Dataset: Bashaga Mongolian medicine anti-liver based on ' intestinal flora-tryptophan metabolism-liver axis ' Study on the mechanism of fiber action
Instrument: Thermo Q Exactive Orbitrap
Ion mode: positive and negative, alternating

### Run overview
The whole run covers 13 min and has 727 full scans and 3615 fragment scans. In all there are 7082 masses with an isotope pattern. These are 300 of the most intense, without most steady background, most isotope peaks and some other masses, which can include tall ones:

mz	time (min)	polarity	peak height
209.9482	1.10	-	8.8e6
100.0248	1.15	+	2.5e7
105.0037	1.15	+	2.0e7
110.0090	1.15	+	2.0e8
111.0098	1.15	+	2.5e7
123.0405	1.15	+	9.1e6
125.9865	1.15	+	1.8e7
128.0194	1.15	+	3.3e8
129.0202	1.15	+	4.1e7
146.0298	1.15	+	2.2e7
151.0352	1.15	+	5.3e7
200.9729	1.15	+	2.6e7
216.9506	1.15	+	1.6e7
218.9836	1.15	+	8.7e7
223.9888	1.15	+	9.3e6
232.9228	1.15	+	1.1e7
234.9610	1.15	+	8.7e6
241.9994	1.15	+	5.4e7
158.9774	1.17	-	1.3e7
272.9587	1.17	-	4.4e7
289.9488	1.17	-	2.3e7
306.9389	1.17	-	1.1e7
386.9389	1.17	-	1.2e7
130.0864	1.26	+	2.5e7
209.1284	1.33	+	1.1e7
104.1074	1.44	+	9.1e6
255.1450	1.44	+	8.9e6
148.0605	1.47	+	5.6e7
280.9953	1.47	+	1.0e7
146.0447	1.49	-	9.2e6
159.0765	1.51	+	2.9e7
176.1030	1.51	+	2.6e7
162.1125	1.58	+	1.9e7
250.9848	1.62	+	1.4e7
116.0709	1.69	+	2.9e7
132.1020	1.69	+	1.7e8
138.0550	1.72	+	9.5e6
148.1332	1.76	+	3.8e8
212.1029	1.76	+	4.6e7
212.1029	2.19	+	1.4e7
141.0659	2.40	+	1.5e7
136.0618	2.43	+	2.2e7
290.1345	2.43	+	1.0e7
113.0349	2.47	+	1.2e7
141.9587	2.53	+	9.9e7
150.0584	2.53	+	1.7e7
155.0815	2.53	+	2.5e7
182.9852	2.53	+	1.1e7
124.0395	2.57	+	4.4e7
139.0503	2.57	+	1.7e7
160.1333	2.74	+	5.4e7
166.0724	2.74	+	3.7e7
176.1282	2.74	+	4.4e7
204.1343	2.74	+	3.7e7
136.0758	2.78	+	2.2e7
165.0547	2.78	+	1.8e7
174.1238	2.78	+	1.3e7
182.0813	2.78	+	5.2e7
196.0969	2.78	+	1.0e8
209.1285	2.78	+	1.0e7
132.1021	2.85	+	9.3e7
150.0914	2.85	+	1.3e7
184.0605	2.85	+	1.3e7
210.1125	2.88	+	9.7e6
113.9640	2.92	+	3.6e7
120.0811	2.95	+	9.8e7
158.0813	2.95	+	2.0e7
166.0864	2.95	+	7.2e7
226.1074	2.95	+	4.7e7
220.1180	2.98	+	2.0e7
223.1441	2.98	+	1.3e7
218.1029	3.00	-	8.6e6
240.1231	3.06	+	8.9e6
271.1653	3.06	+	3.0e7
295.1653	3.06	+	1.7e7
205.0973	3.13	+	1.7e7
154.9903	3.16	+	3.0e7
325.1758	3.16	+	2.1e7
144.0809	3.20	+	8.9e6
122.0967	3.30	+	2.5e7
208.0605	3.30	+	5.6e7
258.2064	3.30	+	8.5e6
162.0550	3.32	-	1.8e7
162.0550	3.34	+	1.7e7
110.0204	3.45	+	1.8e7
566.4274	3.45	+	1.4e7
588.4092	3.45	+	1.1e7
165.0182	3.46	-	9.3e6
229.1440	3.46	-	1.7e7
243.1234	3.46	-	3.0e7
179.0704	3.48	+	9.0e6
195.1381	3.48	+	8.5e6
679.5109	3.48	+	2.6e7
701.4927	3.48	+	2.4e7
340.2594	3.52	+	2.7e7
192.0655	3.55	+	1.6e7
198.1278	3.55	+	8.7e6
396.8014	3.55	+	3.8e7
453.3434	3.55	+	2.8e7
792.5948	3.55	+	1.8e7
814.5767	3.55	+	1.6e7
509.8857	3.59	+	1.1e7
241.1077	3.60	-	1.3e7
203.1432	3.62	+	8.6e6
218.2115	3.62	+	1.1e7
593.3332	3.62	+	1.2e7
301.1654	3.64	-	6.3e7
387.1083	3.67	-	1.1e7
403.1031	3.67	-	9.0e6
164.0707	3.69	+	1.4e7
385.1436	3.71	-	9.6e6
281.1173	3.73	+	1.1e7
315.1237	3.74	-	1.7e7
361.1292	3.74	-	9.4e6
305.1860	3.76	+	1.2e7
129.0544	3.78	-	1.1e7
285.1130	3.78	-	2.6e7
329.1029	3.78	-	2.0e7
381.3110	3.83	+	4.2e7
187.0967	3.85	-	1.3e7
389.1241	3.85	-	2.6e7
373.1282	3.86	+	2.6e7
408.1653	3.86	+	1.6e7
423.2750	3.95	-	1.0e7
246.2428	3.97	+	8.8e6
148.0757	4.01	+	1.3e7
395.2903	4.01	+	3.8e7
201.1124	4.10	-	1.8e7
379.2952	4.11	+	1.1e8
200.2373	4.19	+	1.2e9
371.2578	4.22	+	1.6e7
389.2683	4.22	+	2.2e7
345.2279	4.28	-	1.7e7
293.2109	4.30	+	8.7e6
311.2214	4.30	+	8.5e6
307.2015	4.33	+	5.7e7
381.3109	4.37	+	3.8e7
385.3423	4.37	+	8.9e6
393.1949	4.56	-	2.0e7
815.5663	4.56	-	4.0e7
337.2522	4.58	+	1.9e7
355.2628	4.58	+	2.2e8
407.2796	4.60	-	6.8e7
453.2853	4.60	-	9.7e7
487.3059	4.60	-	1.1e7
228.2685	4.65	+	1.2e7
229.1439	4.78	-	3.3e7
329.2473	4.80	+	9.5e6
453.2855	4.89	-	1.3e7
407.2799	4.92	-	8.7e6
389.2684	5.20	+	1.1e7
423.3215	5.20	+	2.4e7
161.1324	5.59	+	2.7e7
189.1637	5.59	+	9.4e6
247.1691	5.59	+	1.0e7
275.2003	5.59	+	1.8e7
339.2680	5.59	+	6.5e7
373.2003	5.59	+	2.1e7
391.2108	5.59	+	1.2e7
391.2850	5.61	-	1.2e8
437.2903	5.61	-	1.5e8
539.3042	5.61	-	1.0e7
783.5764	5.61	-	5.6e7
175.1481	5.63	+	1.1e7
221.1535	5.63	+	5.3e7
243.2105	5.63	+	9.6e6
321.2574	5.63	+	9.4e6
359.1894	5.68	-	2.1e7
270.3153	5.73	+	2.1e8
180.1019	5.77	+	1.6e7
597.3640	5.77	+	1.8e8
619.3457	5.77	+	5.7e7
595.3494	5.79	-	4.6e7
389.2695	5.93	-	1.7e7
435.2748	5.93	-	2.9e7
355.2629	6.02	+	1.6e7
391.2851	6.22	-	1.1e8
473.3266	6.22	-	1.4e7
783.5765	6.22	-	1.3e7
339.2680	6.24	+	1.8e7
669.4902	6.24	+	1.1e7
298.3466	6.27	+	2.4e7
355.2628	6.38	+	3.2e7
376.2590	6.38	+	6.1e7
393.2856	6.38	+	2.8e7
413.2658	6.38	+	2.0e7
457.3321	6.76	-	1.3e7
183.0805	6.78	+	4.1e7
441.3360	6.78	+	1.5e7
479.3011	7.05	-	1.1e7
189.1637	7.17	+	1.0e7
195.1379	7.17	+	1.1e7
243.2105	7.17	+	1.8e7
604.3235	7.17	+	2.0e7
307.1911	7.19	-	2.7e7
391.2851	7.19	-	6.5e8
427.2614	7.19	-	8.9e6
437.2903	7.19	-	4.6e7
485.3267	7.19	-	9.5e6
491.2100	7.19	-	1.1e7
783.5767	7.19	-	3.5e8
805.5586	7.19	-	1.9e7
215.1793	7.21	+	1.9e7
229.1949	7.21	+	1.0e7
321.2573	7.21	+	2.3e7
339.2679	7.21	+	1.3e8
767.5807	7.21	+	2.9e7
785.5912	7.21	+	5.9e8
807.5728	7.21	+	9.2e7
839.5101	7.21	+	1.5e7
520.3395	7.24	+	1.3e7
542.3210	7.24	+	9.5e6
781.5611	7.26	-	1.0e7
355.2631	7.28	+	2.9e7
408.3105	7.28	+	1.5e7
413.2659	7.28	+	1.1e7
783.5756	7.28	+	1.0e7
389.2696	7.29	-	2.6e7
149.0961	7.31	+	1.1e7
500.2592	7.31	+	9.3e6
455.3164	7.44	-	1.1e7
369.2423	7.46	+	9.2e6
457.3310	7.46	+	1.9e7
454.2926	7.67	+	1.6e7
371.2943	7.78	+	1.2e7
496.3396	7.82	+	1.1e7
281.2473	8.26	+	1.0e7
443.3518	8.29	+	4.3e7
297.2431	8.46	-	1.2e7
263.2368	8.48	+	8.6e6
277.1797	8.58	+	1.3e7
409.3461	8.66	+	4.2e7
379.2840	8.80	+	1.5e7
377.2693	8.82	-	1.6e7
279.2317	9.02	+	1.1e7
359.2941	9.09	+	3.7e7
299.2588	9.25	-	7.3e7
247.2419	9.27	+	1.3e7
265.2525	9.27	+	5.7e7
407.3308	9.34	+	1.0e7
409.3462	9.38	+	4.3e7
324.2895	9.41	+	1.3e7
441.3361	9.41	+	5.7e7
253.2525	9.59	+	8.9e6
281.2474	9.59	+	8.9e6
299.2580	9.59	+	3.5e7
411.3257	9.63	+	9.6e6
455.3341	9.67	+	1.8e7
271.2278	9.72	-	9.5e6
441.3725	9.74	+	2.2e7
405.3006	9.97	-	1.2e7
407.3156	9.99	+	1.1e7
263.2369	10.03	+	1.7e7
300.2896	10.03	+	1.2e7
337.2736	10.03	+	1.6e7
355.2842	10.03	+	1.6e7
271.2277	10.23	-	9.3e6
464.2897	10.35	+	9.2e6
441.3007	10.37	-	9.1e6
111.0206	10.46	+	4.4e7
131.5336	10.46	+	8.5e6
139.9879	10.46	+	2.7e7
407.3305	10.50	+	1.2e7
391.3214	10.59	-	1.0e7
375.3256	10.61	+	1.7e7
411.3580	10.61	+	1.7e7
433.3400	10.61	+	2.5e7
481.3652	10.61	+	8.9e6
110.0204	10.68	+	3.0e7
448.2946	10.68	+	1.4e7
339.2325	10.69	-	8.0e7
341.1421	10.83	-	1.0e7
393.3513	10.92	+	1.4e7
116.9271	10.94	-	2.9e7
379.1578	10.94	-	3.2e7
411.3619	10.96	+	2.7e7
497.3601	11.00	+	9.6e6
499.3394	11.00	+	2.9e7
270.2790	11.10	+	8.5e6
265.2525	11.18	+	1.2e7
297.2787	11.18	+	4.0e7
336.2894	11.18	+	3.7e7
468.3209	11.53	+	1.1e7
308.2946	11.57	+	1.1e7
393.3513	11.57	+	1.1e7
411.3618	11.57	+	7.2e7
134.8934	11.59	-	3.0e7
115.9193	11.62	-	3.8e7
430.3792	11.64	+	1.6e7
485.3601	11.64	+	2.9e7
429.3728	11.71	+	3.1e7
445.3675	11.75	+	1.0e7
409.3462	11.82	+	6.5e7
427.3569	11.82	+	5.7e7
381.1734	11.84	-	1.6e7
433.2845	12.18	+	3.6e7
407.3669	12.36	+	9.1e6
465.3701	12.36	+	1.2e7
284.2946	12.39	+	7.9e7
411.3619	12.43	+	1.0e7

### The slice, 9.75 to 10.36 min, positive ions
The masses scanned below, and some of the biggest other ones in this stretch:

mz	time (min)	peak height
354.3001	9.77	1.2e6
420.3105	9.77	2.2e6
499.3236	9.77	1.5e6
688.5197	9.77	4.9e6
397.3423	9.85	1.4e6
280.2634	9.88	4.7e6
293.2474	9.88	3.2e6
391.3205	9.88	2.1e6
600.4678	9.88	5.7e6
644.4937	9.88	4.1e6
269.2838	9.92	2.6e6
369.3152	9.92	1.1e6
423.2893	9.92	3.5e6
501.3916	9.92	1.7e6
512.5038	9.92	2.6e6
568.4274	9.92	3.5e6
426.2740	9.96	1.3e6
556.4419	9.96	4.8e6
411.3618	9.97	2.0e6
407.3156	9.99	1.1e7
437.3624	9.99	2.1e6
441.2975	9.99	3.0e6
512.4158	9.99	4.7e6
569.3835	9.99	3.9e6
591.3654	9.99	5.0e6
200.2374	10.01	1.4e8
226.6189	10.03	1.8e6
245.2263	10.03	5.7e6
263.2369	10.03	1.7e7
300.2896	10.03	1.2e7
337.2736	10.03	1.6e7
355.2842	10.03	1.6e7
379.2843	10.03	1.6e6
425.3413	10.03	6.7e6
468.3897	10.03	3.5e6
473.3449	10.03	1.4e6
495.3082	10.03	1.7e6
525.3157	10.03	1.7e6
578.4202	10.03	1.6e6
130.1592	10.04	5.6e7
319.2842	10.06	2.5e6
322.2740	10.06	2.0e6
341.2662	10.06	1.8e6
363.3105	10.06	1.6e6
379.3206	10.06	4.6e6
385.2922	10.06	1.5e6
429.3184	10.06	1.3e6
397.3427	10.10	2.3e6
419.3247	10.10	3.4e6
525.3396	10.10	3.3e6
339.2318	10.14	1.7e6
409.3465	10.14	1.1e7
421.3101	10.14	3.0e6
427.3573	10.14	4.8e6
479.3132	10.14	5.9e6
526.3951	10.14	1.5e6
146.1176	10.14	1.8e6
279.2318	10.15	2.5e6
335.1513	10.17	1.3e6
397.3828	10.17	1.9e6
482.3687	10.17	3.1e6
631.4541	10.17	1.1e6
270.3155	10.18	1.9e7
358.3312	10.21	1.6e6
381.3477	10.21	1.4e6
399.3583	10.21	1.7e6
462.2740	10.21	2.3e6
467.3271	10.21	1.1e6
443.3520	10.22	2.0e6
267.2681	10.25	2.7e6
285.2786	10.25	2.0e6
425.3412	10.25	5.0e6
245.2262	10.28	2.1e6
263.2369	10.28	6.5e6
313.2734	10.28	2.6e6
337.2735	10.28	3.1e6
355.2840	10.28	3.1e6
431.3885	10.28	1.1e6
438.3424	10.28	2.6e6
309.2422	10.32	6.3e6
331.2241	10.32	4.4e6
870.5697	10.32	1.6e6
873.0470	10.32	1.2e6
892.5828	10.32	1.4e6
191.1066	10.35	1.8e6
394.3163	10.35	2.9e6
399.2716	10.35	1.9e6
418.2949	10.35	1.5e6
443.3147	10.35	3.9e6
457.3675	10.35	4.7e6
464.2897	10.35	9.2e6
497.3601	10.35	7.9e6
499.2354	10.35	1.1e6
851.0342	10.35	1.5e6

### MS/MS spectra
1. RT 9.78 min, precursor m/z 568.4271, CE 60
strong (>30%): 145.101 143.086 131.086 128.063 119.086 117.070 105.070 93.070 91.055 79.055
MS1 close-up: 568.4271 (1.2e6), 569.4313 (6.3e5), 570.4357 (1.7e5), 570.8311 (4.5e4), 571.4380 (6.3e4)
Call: Low-mass fragments fit 143.086 C11H11+, 131.086 C10H11+, 119.086 C9H11+, 117.070 C9H9+, 105.070 C8H9+, 93.070 C7H9+, 91.055 C7H7+, 79.055 C6H7+. Possible markers: 91.055 (benzyl or tropylium).

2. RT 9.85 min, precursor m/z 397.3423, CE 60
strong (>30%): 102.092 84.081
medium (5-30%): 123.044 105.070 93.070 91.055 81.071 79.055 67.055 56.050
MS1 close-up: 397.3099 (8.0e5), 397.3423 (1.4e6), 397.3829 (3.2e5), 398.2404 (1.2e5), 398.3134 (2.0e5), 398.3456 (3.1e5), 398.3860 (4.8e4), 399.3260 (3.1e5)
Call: Formula C23H44N2O3 ([M+H]+), rings plus double bonds: 3. No structure assigned.
Assigned peaks:
- 56.050 C3H6N+
- 67.055 C5H7+
- 79.055 C6H7+
- 81.071 C6H9+
- 84.081 C5H10N+
- 91.055 C7H7+
- 93.070 C7H9+
- 102.092 C5H12NO+
- 105.070 C8H9+
- 123.044 C7H7O2+

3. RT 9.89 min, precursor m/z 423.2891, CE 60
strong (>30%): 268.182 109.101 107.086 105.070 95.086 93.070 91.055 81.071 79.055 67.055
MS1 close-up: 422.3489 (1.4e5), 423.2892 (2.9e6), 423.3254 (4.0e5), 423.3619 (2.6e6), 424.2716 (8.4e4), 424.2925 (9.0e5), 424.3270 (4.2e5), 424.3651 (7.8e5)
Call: Candidate ion formulas, none certain: C28H39O3+, score 0.87. If C28H39O3+: assigned ions: 109.101 C8H13+, 107.086 C8H11+, 105.070 C8H9+, 95.086 C7H11+, 93.070 C7H9+, 91.055 C7H7+, 81.071 C6H9+, 79.055 C6H7+, 67.055 C5H7+. The spectrum may be mixed.

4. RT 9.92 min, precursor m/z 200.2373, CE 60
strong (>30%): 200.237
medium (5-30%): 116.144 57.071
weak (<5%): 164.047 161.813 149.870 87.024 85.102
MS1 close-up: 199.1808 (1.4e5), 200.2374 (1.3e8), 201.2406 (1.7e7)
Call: Composition C13H30N+; not identified further. (p = 1.00). Likely class: Organonitrogen compounds.
Assigned peaks:
- 57.071 C4H9+
- 85.102 C6H13+
- 116.144 C7H18N+ loss of C6H12
- 200.237 C13H30N+ precursor

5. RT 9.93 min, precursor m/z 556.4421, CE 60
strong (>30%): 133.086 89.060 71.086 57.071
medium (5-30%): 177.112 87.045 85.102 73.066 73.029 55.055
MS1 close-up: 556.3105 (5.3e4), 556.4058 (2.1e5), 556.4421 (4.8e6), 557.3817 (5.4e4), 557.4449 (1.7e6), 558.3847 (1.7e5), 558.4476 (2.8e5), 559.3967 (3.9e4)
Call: Likely Octaethylene glycol monododecyl ether, CCCCCCCCCCCCOCCOCCOCCOCCOCCOCCOCCOCCO or a close isomer (C28H58O9, [M+NH4]+). (p = 0.74). Likely class: Organooxygen compounds.
Assigned peaks:
- 55.055 C4H7+
- 57.071 C4H9+
- 71.086 C5H11+
- 73.029 C3H5O2+
- 73.066 C4H9O+
- 85.102 C6H13+
- 87.045 C4H7O2+
- 89.060 C4H9O2+
- 133.086 C6H13O3+
- 177.112 C8H17O4+

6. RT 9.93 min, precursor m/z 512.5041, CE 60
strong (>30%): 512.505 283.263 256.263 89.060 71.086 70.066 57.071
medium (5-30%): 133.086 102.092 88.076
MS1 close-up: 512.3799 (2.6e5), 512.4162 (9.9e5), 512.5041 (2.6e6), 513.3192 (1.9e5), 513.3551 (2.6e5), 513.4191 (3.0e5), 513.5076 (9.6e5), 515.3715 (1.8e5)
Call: Composition C32H66NO3+; not identified further. (p = 0.99). Likely class: Fatty Acyls.
Assigned peaks:
- 57.071 C4H9+
- 71.086 C5H11+
- 512.505 C32H66NO3+ precursor

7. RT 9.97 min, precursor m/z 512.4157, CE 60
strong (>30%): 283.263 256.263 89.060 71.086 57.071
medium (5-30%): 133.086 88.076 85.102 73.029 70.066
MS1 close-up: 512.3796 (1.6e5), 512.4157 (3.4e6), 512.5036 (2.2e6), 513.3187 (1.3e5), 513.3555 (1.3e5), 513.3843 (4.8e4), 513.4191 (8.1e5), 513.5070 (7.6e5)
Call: Tentative composition C26H58NO8+. (p = 0.76).
Assigned peaks:
- 57.071 C4H9+
- 71.086 C5H11+
- 73.029 C3H5O2+
- 85.102 C6H13+
- 89.060 C4H9O2+
- 133.086 C6H13O3+

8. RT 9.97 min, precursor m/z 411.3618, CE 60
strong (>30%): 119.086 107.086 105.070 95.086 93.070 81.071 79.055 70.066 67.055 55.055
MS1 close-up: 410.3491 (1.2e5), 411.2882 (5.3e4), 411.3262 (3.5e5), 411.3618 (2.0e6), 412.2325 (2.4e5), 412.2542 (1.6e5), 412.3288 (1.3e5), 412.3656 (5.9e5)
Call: Low-mass fragments fit 119.086 C9H11+, 107.086 C8H11+, 105.070 C8H9+, 95.086 C7H11+, 93.070 C7H9+, 81.071 C6H9+, 79.055 C6H7+, 70.066 C4H8N+. Possible markers: 70.066 (proline immonium).

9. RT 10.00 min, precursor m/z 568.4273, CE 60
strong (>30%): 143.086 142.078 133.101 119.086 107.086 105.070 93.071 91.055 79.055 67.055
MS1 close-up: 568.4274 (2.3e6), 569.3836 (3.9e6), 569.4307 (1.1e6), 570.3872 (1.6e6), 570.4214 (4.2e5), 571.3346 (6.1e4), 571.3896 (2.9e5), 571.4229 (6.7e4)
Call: Low-mass fragments fit 119.086 C9H11+, 107.086 C8H11+, 105.070 C8H9+, 93.071 C7H9+, 91.055 C7H7+, 79.055 C6H7+. Possible markers: 91.055 (benzyl or tropylium).

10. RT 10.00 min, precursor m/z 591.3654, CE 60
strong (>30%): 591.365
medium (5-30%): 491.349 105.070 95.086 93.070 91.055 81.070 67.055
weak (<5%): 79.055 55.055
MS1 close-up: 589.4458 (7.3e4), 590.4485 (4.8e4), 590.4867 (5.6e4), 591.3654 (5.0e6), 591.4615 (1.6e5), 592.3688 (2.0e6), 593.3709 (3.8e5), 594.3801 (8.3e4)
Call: Tentative composition C35H52NaO6+. This ion alone may not settle the call. (p = 0.86).
Assigned peaks:
- 55.055 C4H7+
- 67.055 C5H7+
- 79.055 C6H7+
- 81.070 C6H9+
- 91.055 C7H7+
- 93.070 C7H9+
- 95.086 C7H11+
- 105.070 C8H9+
- 591.365 C35H52NaO6+ precursor

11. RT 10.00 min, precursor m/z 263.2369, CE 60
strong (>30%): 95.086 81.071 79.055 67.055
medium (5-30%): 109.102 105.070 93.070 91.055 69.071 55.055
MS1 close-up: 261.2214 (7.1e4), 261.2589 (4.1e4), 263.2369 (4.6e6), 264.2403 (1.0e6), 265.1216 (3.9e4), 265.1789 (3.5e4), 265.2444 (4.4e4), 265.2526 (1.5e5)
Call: Composition C18H31O+; not identified further. (p = 1.00). Likely class: Fatty Acyls. Possibly formed in the source.
Assigned peaks:
- 55.055 C4H7+
- 67.055 C5H7+
- 69.071 C5H9+
- 79.055 C6H7+
- 81.071 C6H9+
- 91.055 C7H7+
- 93.070 C7H9+
- 95.086 C7H11+
- 105.070 C8H9+
- 109.102 C8H13+

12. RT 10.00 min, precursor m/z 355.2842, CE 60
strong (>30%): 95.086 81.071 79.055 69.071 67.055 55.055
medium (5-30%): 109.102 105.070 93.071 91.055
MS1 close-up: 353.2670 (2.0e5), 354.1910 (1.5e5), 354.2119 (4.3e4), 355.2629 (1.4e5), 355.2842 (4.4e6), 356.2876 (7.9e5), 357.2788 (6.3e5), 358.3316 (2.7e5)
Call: Ion C21H39O4+, likely [M+H]+ of C21H38O4; structure open. (p = 0.96).
Assigned peaks:
- 55.055 C4H7+
- 67.055 C5H7+
- 69.071 C5H9+
- 79.055 C6H7+
- 81.071 C6H9+
- 91.055 C7H7+
- 93.071 C7H9+
- 95.086 C7H11+
- 105.070 C8H9+
- 109.102 C8H13+

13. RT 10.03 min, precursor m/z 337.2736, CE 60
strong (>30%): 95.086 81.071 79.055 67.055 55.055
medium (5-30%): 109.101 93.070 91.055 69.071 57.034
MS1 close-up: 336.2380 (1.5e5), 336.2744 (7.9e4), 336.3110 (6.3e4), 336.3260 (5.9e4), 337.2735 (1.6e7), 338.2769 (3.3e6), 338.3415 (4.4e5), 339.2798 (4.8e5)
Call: Comes out with scan 12, and together they fit one molecule, C21H38O4, as [M+H]+ there and [M+H-H2O]+ here. Probably MG 18:2, C21H38O4, as [M+H-H2O]+. (p = 0.70).
Assigned peaks:
- 55.055 C4H7+
- 57.034 C3H5O+
- 67.055 C5H7+
- 69.071 C5H9+
- 79.055 C6H7+
- 81.071 C6H9+
- 91.055 C7H7+
- 93.070 C7H9+
- 95.086 C7H11+
- 109.101 C8H13+

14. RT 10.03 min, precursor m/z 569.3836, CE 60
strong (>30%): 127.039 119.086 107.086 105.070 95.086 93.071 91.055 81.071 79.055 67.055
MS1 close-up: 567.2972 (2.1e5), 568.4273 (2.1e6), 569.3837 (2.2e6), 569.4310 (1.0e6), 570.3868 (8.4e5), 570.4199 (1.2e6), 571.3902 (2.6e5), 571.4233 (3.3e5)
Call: Tentative composition C35H53O6+. (p = 0.88).
Assigned peaks:
- 67.055 C5H7+
- 79.055 C6H7+
- 81.071 C6H9+
- 91.055 C7H7+
- 93.071 C7H9+
- 95.086 C7H11+
- 105.070 C8H9+
- 107.086 C8H11+
- 119.086 C9H11+
- 127.039 C6H7O3+

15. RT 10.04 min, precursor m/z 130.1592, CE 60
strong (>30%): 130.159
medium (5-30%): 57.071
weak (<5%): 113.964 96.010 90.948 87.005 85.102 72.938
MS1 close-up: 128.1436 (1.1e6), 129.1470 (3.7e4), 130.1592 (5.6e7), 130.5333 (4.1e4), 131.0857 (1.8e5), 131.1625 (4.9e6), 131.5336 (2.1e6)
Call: Tentative composition C8H20N+. (p = 0.57).
Assigned peaks:
- 57.071 C4H9+ loss of C4H11N
- 85.102 C6H13+ loss of C2H7N
- 130.159 C8H20N+ precursor

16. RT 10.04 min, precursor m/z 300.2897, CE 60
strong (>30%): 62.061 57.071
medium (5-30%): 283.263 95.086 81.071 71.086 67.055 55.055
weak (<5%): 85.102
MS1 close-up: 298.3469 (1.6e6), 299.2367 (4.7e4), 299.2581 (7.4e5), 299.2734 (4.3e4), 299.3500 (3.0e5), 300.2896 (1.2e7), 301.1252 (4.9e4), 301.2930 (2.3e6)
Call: Likely Palmitoylethanolamide, CCCCCCCCCCCCCCCC(=O)NCCO or a close isomer (C18H37NO2, [M+H]+). (p = 0.88). Likely class: Organonitrogen compounds.
Assigned peaks:
- 55.055 C4H7+
- 57.071 C4H9+
- 62.061 C2H8NO+
- 67.055 C5H7+
- 71.086 C5H11+
- 81.071 C6H9+
- 85.102 C6H13+
- 95.086 C7H11+

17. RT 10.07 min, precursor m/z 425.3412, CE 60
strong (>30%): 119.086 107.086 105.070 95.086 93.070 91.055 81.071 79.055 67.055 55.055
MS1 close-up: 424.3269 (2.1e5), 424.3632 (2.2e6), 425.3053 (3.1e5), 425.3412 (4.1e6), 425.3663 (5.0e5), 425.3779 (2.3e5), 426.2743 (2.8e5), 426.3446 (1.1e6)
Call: Composition C29H45O2+; not identified further. (p = 0.99).
Assigned peaks:
- 55.055 C4H7+
- 67.055 C5H7+
- 79.055 C6H7+
- 81.071 C6H9+
- 91.055 C7H7+
- 93.070 C7H9+
- 95.086 C7H11+
- 105.070 C8H9+
- 107.086 C8H11+
- 119.086 C9H11+

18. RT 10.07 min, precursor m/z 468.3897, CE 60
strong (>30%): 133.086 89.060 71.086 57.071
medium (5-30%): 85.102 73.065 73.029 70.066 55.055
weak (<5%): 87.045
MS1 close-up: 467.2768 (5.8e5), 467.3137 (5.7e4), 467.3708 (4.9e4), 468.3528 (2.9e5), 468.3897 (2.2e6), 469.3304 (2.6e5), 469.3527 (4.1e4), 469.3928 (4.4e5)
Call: [M+NH4]+ of C24H50O7; a weak lead is Hexaethylene glycol monododecyl ether, CCCCCCCCCCCCOCCOCCOCCOCCOCCOCCO or something close to it. (p = 0.53). Likely class: Organooxygen compounds.
Assigned peaks:
- 55.055 C4H7+
- 57.071 C4H9+
- 71.086 C5H11+
- 73.029 C3H5O2+
- 73.065 C4H9O+
- 85.102 C6H13+
- 87.045 C4H7O2+

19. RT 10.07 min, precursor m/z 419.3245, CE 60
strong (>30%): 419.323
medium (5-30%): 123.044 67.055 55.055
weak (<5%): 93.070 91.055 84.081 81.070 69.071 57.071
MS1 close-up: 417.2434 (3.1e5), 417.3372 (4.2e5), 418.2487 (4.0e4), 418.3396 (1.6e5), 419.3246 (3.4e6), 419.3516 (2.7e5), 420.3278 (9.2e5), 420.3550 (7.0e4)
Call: Low-mass fragments fit 123.044 C7H7O2+, 93.070 C7H9+, 91.055 C7H7+, 84.081 C5H10N+, 81.070 C6H9+, 69.071 C5H9+, 67.055 C5H7+.

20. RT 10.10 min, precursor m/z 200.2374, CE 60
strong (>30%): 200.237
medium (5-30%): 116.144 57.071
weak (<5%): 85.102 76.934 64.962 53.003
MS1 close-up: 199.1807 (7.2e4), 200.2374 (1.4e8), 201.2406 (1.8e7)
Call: Composition C13H30N+; not identified further. (p = 1.00). Likely class: Organonitrogen compounds.
Assigned peaks:
- 57.071 C4H9+
- 85.102 C6H13+
- 116.144 C7H18N+ loss of C6H12
- 200.237 C13H30N+ precursor

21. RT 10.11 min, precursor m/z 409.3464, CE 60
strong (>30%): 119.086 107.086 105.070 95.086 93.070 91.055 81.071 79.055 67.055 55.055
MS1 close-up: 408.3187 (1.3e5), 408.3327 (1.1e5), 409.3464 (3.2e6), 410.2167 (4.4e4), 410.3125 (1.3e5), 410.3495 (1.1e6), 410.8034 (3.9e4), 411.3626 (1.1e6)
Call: Composition C29H45O+; not identified further. (p = 0.99).
Assigned peaks:
- 55.055 C4H7+
- 67.055 C5H7+
- 79.055 C6H7+
- 81.071 C6H9+
- 91.055 C7H7+
- 93.070 C7H9+
- 95.086 C7H11+
- 105.070 C8H9+
- 107.086 C8H11+
- 119.086 C9H11+

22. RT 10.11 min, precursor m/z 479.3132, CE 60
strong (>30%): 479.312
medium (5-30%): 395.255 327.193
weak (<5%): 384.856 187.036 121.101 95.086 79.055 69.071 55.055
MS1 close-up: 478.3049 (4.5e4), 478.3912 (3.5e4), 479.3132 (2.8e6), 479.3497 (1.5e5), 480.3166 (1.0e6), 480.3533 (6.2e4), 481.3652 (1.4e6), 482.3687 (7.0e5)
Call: Composition C29H44NaO4+; not identified further. A better scan would help confirm this. (p = 0.92).
Assigned peaks:
- 55.055 C4H7+
- 69.071 C5H9+
- 79.055 C6H7+
- 95.086 C7H11+
- 121.101 C9H13+
- 327.193 C19H28NaO3+
- 479.312 C29H44NaO4+ precursor

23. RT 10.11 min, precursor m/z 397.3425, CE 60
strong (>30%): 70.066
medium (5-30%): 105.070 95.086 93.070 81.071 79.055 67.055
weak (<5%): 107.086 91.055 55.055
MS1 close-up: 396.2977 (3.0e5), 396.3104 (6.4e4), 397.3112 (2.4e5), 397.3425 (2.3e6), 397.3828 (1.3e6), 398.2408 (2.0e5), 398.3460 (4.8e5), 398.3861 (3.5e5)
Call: Tentative composition C23H45N2O3+. (p = 0.88). Likely class: Carboxylic acids and derivatives.
Assigned peaks:
- 55.055 C4H7+
- 67.055 C5H7+
- 70.066 C4H8N+
- 79.055 C6H7+
- 81.071 C6H9+
- 91.055 C7H7+
- 93.070 C7H9+
- 95.086 C7H11+
- 105.070 C8H9+
- 107.086 C8H11+

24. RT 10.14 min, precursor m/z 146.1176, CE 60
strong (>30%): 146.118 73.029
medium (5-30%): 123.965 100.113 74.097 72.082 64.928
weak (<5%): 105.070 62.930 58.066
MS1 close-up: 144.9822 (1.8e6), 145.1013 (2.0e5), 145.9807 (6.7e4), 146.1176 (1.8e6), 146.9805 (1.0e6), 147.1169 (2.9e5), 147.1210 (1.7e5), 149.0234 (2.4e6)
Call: Composition C7H16NO2+; not identified further. (p = 1.00).
Assigned peaks:
- 72.082 C4H10N+ loss of C3H6O2
- 73.029 C3H5O2+ loss of C4H11N
- 74.097 C4H12N+ loss of C3H4O2
- 100.113 C6H14N+ loss of CH2O2
- 146.118 C7H16NO2+ precursor

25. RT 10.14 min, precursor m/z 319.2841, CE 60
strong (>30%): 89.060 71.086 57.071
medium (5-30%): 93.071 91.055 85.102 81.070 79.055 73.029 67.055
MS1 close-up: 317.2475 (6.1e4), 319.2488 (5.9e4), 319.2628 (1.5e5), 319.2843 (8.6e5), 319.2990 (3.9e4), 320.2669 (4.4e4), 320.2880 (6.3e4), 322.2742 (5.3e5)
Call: Likely Triethylene Glycol Monododecyl Ether, CCCCCCCCCCCCOCCOCCOCCO or a close isomer (C18H38O4, [M+H]+). (p = 0.71). Likely class: Organooxygen compounds.
Assigned peaks:
- 57.071 C4H9+
- 67.055 C5H7+
- 71.086 C5H11+
- 73.029 C3H5O2+
- 79.055 C6H7+
- 81.070 C6H9+
- 85.102 C6H13+
- 91.055 C7H7+
- 93.071 C7H9+

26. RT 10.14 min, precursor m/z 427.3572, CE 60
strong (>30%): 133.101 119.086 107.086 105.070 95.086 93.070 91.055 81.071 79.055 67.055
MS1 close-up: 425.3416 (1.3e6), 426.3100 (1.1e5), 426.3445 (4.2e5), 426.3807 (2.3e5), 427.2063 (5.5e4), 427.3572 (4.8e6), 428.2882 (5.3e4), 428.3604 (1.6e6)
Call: Composition C29H47O2+; not identified further. (p = 0.99). Likely class: Prenol lipids.
Assigned peaks:
- 67.055 C5H7+
- 79.055 C6H7+
- 81.071 C6H9+
- 91.055 C7H7+
- 93.070 C7H9+
- 95.086 C7H11+
- 105.070 C8H9+
- 107.086 C8H11+
- 119.086 C9H11+
- 133.101 C10H13+

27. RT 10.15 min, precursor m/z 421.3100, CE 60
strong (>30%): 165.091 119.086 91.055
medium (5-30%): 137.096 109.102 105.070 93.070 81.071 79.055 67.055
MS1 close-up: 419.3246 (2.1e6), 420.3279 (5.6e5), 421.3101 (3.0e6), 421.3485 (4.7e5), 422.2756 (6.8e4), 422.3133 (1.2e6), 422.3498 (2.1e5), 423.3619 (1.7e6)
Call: Tentative composition C29H41O2+. (p = 0.76).
Ranked candidates:
- CC(C)=CCCC(C)=CC=CC(C)=CC=CC1(C)CCc2c(C)c(O)c(C)c(C)c2O1 as [M+H]+: 19%
- COc1cc(C)c(OC)c(CC=C(C)CC(O)C=C(C)CCC=C(C)C(O)CC=C(C)C)c1 as [M+H-2H2O]+ (in silico): 5%
- CC(=CCCC(C)=CCCC1(C)CCc2c(C)c(O)c(C)c(C)c2O1)CCC=C(CO)CO as [M+H-2H2O]+: 3%
- something else: 73%
Assigned peaks:
- 67.055 C5H7+
- 79.055 C6H7+
- 81.071 C6H9+
- 91.055 C7H7+
- 93.070 C7H9+
- 105.070 C8H9+
- 109.102 C8H13+
- 119.086 C9H11+
- 137.096 C9H13O+
- 165.091 C10H13O2+

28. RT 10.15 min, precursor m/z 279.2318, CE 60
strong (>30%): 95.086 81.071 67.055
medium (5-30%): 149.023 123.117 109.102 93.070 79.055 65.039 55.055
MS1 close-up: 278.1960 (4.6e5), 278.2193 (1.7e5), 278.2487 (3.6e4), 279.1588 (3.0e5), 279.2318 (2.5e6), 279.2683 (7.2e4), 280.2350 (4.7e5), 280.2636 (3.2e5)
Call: Composition C18H31O2+; not identified further. (p = 1.00). Likely class: Fatty Acyls.
Assigned peaks:
- 55.055 C4H7+
- 65.039 C5H5+
- 67.055 C5H7+
- 79.055 C6H7+
- 81.071 C6H9+
- 93.070 C7H9+
- 95.086 C7H11+
- 109.102 C8H13+
- 123.117 C9H15+

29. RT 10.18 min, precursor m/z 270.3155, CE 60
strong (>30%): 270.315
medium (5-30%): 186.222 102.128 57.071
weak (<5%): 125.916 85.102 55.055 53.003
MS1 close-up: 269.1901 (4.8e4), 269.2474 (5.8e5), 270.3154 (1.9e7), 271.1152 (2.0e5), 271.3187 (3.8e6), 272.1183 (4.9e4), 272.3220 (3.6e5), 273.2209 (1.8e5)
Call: Composition C18H40N+; not identified further. (p = 1.00). Likely class: Organonitrogen compounds.
Assigned peaks:
- 57.071 C4H9+
- 85.102 C6H13+
- 102.128 C6H16N+
- 186.222 C12H28N+ loss of C6H12
- 270.315 C18H40N+ precursor

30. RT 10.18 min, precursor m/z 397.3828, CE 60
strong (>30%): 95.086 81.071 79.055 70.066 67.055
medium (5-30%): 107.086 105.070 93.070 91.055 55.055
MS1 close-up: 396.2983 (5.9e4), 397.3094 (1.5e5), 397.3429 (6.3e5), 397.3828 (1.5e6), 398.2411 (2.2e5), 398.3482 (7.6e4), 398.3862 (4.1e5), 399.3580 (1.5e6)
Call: Low-mass fragments fit 107.086 C8H11+, 105.070 C8H9+, 95.086 C7H11+, 93.070 C7H9+, 91.055 C7H7+, 81.071 C6H9+, 79.055 C6H7+, 70.066 C4H8N+, 67.055 C5H7+. Possible markers: 91.055 (benzyl or tropylium), 70.066 (proline immonium).

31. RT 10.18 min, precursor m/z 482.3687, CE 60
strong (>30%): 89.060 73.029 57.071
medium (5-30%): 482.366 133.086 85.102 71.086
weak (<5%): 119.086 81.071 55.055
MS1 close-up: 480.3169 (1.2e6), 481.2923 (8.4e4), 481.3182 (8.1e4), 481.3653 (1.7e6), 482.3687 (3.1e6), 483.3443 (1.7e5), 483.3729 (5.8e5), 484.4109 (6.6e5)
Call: Tentative composition C24H52NO8+. (p = 0.59).
Assigned peaks:
- 57.071 C4H9+
- 71.086 C5H11+
- 73.029 C3H5O2+
- 85.102 C6H13+
- 89.060 C4H9O2+
- 133.086 C6H13O3+
- 482.366 C24H52NO8+ precursor

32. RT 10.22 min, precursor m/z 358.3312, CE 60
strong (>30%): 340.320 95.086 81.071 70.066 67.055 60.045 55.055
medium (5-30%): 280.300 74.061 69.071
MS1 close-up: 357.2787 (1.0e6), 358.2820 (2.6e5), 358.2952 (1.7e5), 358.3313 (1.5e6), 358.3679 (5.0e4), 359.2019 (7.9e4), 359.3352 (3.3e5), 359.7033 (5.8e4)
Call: Ion C21H44NO3+, likely [M+H]+ of C21H43NO3; structure open. (p = 0.82).
Assigned peaks:
- 55.055 C4H7+
- 60.045 C2H6NO+
- 67.055 C5H7+
- 69.071 C5H9+
- 70.066 C4H8N+
- 74.061 C3H8NO+
- 81.071 C6H9+
- 95.086 C7H11+

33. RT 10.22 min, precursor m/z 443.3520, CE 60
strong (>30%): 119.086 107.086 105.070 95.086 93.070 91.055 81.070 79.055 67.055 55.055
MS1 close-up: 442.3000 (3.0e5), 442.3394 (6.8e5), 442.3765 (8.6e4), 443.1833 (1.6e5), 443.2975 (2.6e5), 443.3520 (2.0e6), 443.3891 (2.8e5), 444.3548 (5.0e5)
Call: Composition C29H47O3+; not identified further. (p = 1.00).
Assigned peaks:
- 55.055 C4H7+
- 67.055 C5H7+
- 79.055 C6H7+
- 81.070 C6H9+
- 91.055 C7H7+
- 93.070 C7H9+
- 95.086 C7H11+
- 105.070 C8H9+
- 107.086 C8H11+
- 119.086 C9H11+

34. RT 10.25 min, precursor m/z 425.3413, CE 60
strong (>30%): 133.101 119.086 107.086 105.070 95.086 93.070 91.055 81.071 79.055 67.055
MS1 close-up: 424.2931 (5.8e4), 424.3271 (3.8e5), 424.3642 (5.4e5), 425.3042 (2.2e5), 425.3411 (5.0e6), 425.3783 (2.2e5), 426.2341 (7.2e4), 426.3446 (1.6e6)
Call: Composition C29H45O2+; not identified further. (p = 0.99).
Assigned peaks:
- 67.055 C5H7+
- 79.055 C6H7+
- 81.071 C6H9+
- 91.055 C7H7+
- 93.070 C7H9+
- 95.086 C7H11+
- 105.070 C8H9+
- 107.086 C8H11+
- 119.086 C9H11+
- 133.101 C10H13+

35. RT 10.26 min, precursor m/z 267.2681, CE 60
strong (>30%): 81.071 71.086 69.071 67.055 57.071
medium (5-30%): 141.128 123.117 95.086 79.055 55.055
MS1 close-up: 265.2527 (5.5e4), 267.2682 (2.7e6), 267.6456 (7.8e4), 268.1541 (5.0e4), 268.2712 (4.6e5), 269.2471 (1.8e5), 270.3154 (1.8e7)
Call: Composition C18H35O+; not identified further. (p = 1.00). Likely class: Fatty Acyls.
Assigned peaks:
- 55.055 C4H7+
- 57.071 C4H9+
- 67.055 C5H7+
- 69.071 C5H9+
- 71.086 C5H11+
- 79.055 C6H7+
- 81.071 C6H9+
- 95.086 C7H11+
- 123.117 C9H15+
- 141.128 C9H17O+

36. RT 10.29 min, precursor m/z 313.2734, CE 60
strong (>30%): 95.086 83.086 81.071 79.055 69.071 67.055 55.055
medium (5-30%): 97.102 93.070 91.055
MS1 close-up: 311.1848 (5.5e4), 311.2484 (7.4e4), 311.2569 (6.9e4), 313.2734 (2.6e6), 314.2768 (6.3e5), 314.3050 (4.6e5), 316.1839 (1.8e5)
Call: Tentatively the lipid FA 18:1;O methyl ester (C19H36O3, [M+H]+). (p = 0.85).
Assigned peaks:
- 55.055 C4H7+
- 67.055 C5H7+
- 69.071 C5H9+
- 79.055 C6H7+
- 81.071 C6H9+
- 83.086 C6H11+
- 91.055 C7H7+
- 93.070 C7H9+
- 95.086 C7H11+
- 97.102 C7H13+

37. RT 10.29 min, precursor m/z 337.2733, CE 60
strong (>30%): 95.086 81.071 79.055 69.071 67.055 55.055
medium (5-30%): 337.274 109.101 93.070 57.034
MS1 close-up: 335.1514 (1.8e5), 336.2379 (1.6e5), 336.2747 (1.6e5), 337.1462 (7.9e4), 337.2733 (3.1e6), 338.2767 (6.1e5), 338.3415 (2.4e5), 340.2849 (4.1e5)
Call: Probably MG 18:2, C21H38O4, as [M+H-H2O]+. (p = 0.70).
Assigned peaks:
- 55.055 C4H7+
- 57.034 C3H5O+
- 67.055 C5H7+
- 69.071 C5H9+
- 79.055 C6H7+
- 81.071 C6H9+
- 93.070 C7H9+
- 95.086 C7H11+
- 109.101 C8H13+
- 337.274 C21H37O3+ precursor

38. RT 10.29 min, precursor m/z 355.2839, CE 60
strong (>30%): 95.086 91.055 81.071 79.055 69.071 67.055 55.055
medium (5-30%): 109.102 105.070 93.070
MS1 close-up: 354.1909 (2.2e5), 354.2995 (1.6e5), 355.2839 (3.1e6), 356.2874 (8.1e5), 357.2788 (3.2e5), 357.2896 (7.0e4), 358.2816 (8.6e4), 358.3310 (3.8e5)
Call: Elutes with scan 37, and the two masses fit one molecule, C21H38O4, as [M+H-H2O]+ there and [M+H]+ here. That would make the ion C21H39O4+.
Assigned peaks:
- 55.055 C4H7+
- 67.055 C5H7+
- 69.071 C5H9+
- 79.055 C6H7+
- 81.071 C6H9+
- 91.055 C7H7+
- 93.070 C7H9+
- 95.086 C7H11+
- 105.070 C8H9+
- 109.102 C8H13+

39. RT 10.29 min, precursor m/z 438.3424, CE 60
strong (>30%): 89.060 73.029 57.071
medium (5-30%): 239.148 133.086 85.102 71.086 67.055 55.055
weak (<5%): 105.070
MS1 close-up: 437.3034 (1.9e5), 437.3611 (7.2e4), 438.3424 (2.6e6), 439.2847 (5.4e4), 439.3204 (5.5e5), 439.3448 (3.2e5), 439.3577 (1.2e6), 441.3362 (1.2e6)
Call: Ion C22H48NO7+, likely [M+NH4]+ of C22H44O7; structure open. (p = 0.81).
Assigned peaks:
- 55.055 C4H7+
- 57.071 C4H9+
- 67.055 C5H7+
- 71.086 C5H11+
- 73.029 C3H5O2+
- 85.102 C6H13+
- 89.060 C4H9O2+
- 133.086 C6H13O3+

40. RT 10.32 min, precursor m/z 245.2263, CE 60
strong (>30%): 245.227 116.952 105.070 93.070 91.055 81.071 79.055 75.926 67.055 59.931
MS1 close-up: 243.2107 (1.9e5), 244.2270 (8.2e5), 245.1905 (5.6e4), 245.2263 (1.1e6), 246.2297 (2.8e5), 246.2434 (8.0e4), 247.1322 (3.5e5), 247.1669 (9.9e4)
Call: Tentative composition C18H29+. Possibly formed in the source. (p = 0.79).
Assigned peaks:
- 67.055 C5H7+
- 79.055 C6H7+
- 81.071 C6H9+
- 91.055 C7H7+
- 93.070 C7H9+
- 105.070 C8H9+
- 245.227 C18H29+ precursor

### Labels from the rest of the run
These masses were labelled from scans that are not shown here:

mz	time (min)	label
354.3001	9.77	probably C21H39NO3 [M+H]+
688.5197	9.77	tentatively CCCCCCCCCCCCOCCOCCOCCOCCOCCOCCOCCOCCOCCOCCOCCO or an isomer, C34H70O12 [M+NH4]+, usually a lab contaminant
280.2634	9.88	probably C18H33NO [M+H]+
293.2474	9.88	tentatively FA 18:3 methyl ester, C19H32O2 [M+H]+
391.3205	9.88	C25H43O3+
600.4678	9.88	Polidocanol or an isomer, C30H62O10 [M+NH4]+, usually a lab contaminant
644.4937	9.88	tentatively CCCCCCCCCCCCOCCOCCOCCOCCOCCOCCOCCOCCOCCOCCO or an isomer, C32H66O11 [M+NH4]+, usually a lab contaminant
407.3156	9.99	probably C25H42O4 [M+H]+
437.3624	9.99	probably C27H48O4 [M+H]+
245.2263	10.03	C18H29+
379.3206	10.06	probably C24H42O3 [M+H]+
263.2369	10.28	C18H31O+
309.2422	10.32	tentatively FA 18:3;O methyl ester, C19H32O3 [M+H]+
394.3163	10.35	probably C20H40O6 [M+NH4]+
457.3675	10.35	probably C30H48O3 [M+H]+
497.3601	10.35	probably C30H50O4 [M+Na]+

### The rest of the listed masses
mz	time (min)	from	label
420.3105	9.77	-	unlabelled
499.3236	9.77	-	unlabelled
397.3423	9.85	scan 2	probably C23H44N2O3 [M+H]+
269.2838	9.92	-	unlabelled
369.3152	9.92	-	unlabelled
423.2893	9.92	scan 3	unlabelled
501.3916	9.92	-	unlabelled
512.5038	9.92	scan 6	C32H66NO3+
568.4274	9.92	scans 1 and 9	unlabelled
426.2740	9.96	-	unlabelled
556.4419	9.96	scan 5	likely Octaethylene glycol monododecyl ether or an isomer, C28H58O9 [M+NH4]+, usually a lab contaminant
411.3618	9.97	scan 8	unlabelled
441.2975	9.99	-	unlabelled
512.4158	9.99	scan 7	tentatively C26H58NO8+, in a PEG-type series, so probably a contaminant
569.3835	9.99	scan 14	tentatively C35H53O6+
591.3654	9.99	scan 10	tentatively C35H52NaO6+
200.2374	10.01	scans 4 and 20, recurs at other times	C13H30N+ (perhaps background, or a peak's tail)
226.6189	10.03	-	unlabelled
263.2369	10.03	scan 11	C18H31O+
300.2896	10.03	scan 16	likely Palmitoylethanolamide or an isomer, C18H37NO2 [M+H]+
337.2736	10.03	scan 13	likely MG 18:2, C21H38O4 [M+H-H2O]+
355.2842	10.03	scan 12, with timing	probably [M+H]+ of the molecule that gives 337.2736 (likely MG 18:2)
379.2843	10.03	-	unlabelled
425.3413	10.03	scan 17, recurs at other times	C29H45O2+ (perhaps background, or a peak's tail)
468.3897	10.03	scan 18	tentatively Hexaethylene glycol monododecyl ether or an isomer, C24H50O7 [M+NH4]+, usually a lab contaminant
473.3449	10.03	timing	probably [M+Na]+ of the molecule that gives 468.3897 (tentatively Hexaethylene glycol monododecyl ether or an isomer), usually a lab contaminant
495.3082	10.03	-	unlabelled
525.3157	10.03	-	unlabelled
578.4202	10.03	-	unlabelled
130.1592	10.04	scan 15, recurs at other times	tentatively C8H20N+ (perhaps background, or a peak's tail)
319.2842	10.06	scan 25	likely Triethylene Glycol Monododecyl Ether or an isomer, C18H38O4 [M+H]+, usually a lab contaminant
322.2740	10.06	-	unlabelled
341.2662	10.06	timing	probably [M+Na]+ of the molecule that gives 319.2842 (likely Triethylene Glycol Monododecyl Ether or an isomer), usually a lab contaminant
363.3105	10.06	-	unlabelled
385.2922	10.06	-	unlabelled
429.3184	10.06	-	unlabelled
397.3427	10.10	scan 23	tentatively C23H45N2O3+
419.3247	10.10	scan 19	unlabelled
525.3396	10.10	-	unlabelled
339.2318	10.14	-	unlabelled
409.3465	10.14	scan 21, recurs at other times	C29H45O+ (perhaps background, or a peak's tail)
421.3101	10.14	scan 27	tentatively C29H41O2+
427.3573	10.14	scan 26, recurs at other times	C29H47O2+ (perhaps background, or a peak's tail)
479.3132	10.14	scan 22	probably C29H44NaO4+
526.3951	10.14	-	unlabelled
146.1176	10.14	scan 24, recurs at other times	C7H16NO2+ (perhaps background, or a peak's tail)
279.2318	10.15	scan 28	C18H31O2+
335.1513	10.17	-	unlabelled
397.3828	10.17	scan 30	unlabelled
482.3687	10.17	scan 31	tentatively C24H52NO8+
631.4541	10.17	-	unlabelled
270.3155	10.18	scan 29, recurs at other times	C18H40N+ (perhaps background, or a peak's tail)
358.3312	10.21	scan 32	probably C21H43NO3 [M+H]+
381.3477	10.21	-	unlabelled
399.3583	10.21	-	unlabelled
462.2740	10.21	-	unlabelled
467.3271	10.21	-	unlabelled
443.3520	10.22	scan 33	C29H47O3+
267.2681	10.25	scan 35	C18H35O+
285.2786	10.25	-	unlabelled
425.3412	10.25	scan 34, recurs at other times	C29H45O2+ (perhaps background, or a peak's tail)
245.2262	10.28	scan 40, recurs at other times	tentatively C18H29+ (perhaps background, or a peak's tail)
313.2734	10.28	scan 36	tentatively FA 18:1;O methyl ester, C19H36O3 [M+H]+
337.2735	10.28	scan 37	likely MG 18:2, C21H38O4 [M+H-H2O]+
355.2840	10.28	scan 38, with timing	probably [M+H]+ of the molecule that gives 337.2735 (likely MG 18:2)
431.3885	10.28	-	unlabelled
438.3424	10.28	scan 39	probably C22H44O7 [M+NH4]+
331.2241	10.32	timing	probably [M+Na]+ of the molecule that gives 309.2422 (tentatively FA 18:3;O methyl ester)
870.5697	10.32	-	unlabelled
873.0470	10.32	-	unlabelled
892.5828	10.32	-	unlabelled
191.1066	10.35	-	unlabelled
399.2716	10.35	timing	probably [M+Na]+ of the molecule that gives 394.3163 (C20H40O6)
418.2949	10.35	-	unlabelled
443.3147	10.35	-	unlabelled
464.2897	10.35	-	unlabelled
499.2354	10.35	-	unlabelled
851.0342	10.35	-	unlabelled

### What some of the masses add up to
- At 10.03 min, 2 masses probably come from one molecule, likely MG 18:2 (C21H38O4): 337.2736 [M+H-H2O]+ and 355.2842 [M+H]+.
- At 10.03 min, 2 masses probably come from one molecule, tentatively Hexaethylene glycol monododecyl ether or an isomer (C24H50O7), usually a lab contaminant: 468.3897 [M+NH4]+ and 473.3449 [M+Na]+.
- At 10.06 min, 2 masses probably come from one molecule, likely Triethylene Glycol Monododecyl Ether or an isomer (C18H38O4), usually a lab contaminant: 319.2842 [M+H]+ and 341.2662 [M+Na]+.
- At 10.28 min, 2 masses probably come from one molecule, likely MG 18:2 (C21H38O4): 337.2735 [M+H-H2O]+ and 355.2840 [M+H]+.
- At 10.32 min, 2 masses probably come from one molecule, tentatively FA 18:3;O methyl ester (C19H32O3): 309.2422 [M+H]+ and 331.2241 [M+Na]+.
- At 10.35 min, 2 masses probably come from one molecule, C20H40O6: 394.3163 [M+NH4]+ and 399.2716 [M+Na]+.